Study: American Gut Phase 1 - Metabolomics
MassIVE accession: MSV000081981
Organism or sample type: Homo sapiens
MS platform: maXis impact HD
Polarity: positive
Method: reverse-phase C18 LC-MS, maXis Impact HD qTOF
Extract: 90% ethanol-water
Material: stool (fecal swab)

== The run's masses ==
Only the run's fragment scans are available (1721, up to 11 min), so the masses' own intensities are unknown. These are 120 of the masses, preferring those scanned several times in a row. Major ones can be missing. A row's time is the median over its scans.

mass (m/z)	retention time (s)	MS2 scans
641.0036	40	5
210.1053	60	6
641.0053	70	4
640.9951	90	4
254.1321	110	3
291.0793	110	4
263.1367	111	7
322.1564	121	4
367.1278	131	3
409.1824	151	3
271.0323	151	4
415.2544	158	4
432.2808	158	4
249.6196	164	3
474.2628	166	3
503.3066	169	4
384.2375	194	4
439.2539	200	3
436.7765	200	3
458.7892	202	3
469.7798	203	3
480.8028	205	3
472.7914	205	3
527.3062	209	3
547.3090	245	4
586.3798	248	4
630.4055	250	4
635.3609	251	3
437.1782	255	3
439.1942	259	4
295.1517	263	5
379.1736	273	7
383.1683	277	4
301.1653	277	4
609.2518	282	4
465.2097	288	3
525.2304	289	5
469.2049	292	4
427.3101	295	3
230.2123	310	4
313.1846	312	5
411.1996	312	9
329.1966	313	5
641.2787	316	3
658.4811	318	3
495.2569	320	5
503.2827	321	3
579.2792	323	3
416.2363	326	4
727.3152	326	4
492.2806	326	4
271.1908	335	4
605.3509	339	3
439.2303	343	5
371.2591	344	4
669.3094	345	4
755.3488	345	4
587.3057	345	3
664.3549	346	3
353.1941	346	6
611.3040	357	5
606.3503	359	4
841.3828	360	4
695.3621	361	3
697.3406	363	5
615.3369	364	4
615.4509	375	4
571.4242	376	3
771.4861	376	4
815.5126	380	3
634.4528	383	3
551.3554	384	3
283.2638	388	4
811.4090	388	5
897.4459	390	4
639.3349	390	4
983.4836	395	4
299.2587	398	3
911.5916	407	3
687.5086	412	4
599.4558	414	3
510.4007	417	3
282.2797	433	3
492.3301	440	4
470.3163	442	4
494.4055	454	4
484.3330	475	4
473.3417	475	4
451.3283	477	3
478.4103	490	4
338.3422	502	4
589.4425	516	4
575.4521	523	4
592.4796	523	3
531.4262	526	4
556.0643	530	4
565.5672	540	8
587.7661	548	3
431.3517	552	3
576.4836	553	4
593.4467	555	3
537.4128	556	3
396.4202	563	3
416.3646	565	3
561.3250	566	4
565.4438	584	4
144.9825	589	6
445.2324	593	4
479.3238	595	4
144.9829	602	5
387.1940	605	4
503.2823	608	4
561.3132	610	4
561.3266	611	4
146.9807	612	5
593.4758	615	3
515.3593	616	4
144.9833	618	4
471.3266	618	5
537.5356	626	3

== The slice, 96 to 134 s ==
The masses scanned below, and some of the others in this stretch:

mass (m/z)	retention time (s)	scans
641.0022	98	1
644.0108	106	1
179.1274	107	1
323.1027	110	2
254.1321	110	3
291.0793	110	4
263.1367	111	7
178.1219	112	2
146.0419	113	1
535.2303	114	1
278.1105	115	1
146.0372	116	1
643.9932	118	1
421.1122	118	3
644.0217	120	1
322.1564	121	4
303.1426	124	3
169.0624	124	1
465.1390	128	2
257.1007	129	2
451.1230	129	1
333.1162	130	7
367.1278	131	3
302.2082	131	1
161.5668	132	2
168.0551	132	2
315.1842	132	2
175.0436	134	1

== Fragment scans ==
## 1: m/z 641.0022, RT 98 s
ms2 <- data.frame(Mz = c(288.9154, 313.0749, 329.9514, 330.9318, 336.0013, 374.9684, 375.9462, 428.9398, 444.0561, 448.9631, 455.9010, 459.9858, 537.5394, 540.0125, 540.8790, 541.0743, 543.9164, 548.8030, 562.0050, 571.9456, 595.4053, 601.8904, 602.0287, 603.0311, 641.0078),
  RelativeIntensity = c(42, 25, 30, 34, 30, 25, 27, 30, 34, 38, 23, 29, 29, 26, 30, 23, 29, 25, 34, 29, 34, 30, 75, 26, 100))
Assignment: Reads as inorganic or metal-containing ion. Confidence 0.65.

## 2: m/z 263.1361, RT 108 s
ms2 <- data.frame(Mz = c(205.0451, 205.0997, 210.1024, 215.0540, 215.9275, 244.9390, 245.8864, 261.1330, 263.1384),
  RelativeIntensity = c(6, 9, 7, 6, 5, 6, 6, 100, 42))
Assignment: Tentative composition C12H20N2NaO3+. This ion alone may not settle the call.

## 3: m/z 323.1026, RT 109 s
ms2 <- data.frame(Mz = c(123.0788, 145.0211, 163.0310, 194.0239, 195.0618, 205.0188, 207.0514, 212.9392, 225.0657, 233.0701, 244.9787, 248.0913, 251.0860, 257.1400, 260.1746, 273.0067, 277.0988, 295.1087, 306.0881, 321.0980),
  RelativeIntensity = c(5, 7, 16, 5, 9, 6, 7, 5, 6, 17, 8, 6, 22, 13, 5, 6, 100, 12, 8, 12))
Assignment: Tentative composition C18H15N2O4+. A better scan would help confirm this.

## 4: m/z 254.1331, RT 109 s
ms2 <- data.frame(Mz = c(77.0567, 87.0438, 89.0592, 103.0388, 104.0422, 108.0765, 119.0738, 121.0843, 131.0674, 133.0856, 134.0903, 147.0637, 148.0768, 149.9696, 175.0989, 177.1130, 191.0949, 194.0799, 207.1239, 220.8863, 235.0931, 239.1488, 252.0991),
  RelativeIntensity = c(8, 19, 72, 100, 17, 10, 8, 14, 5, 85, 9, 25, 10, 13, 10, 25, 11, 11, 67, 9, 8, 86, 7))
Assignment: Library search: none. No formula scored well. Small ions: 103.0388 C4H7O3+, 89.0592 C4H9O2+, 87.0438 C4H7O2+. Possible markers: 89.0592 (polyethylene glycol unit).

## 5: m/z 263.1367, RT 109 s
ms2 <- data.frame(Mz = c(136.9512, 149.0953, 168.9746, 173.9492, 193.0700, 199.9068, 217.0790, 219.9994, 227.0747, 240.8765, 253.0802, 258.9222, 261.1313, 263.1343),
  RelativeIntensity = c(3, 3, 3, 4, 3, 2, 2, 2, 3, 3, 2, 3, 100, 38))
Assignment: Tentative composition C12H20N2NaO3+. This ion alone may not settle the call.

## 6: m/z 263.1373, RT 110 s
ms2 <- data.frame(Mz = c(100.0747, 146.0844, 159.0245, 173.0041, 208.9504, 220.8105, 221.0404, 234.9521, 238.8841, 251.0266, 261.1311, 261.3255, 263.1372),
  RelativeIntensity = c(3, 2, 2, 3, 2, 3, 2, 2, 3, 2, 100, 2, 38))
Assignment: Tentative composition C12H20N2NaO3+. This ion alone may not settle the call.

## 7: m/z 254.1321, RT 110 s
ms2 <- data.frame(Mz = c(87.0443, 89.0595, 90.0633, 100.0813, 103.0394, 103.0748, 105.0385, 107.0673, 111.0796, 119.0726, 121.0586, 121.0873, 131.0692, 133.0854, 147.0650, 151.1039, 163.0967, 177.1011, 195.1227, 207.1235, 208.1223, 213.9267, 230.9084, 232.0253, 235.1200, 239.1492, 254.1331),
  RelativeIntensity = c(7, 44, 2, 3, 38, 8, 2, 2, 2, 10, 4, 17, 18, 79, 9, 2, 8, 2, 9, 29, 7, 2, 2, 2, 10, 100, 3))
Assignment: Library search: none. No formula scored well.

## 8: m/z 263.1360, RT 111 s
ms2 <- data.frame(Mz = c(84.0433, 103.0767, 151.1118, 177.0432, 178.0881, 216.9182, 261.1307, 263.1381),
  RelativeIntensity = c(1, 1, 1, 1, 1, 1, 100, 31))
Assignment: Tentative composition C12H20N2NaO3+. This ion alone may not settle the call.

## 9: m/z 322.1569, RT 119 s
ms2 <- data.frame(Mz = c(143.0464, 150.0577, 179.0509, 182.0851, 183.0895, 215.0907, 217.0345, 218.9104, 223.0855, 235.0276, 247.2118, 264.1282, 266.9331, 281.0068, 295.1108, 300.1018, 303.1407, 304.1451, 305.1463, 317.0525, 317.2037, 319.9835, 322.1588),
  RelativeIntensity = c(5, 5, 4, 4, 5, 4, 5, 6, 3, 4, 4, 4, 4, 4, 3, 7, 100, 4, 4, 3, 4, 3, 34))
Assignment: Tentative composition C19H20N3O2+. A better scan would help confirm this.

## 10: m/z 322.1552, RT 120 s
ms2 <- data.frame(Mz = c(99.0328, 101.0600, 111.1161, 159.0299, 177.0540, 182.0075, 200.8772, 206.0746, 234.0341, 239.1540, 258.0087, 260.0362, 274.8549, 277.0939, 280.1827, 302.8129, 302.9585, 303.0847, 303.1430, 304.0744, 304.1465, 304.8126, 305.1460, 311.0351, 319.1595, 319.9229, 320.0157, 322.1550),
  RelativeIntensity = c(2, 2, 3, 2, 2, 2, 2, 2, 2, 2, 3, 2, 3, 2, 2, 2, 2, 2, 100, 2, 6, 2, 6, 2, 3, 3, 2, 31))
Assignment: Tentative composition C19H20N3O2+. A better scan would help confirm this.

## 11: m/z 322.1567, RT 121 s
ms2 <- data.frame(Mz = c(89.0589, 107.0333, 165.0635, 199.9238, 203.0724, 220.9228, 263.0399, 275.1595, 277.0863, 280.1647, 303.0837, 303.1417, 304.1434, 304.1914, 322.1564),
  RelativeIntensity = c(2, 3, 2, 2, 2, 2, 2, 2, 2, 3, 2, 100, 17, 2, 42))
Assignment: Tentative composition C19H20N3O2+. A better scan would help confirm this.

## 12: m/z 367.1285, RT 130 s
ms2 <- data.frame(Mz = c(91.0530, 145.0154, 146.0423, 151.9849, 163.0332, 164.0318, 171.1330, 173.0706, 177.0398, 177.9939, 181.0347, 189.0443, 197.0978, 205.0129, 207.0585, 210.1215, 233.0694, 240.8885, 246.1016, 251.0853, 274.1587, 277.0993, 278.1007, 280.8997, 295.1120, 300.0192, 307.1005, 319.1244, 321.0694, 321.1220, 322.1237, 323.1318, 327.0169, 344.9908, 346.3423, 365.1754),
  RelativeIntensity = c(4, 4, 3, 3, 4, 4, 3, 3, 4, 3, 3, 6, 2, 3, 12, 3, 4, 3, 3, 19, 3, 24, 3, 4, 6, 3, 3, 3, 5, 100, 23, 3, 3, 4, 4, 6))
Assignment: Tentative composition C20H19N2O5+. Confidence 0.52.
Assigned peaks:
- m/z 321.1220 C19H17N2O3+ (CH2O2 lost)
- m/z 233.0694 C15H9N2O+

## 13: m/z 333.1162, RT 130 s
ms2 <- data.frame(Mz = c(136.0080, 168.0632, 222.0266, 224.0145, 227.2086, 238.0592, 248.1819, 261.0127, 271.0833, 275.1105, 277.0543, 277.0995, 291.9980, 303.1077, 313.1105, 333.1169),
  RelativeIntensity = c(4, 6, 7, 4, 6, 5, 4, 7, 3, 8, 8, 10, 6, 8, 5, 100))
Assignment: Tentative composition C12H22NaO9+. A better scan would help confirm this.

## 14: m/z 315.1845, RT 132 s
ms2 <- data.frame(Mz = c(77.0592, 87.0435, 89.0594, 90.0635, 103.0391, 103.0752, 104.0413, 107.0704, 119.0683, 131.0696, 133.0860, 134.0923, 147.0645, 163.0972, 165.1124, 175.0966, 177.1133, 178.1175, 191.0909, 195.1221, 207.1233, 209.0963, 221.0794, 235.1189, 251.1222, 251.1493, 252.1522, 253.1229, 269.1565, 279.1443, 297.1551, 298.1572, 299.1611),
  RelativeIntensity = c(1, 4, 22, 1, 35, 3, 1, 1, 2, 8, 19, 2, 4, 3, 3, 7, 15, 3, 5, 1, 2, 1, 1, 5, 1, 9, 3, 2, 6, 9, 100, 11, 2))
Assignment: Likely magnesium adduct ion: MgC15H31O3S+. Confidence 0.50.

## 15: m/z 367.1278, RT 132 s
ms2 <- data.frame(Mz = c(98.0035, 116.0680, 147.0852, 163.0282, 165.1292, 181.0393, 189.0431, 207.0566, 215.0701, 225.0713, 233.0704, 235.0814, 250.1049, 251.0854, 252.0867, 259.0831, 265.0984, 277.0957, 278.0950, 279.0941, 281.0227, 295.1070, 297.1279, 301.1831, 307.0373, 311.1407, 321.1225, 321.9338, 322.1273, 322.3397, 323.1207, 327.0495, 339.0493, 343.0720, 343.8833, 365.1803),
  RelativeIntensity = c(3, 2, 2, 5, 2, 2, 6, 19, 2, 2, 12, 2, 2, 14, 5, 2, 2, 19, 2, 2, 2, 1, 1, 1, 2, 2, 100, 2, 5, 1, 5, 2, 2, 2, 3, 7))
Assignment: Tentative composition C20H19N2O5+. A better scan would help confirm this. Confidence 0.75.
Assigned peaks:
- m/z 321.1225 C19H17N2O3+ (CH2O2 lost)
- m/z 277.0957 C17H13N2O2+ (C3H6O3 lost)
- m/z 233.0704 C15H9N2O+

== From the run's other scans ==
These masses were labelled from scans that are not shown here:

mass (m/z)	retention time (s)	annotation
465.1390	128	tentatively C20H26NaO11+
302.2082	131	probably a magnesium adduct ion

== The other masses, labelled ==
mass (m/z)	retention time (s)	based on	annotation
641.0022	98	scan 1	probably an inorganic or metal-containing ion
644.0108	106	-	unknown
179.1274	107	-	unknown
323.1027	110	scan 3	tentatively C18H15N2O4+
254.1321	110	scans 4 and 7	unknown
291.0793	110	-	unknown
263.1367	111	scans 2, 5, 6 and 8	tentatively C12H20N2NaO3+
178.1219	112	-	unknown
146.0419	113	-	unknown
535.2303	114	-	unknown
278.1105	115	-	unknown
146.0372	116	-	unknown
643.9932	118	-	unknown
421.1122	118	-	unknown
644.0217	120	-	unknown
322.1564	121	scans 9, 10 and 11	tentatively C19H20N3O2+
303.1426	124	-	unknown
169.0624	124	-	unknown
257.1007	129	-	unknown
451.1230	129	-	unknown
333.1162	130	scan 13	tentatively C12H22NaO9+
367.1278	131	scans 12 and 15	tentatively C20H19N2O5+
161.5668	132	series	probably an ethoxylated polymer, one of a series with steps of C2H4O
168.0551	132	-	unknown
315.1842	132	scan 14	probably a magnesium adduct ion, in a PEG-type series, so probably a contaminant
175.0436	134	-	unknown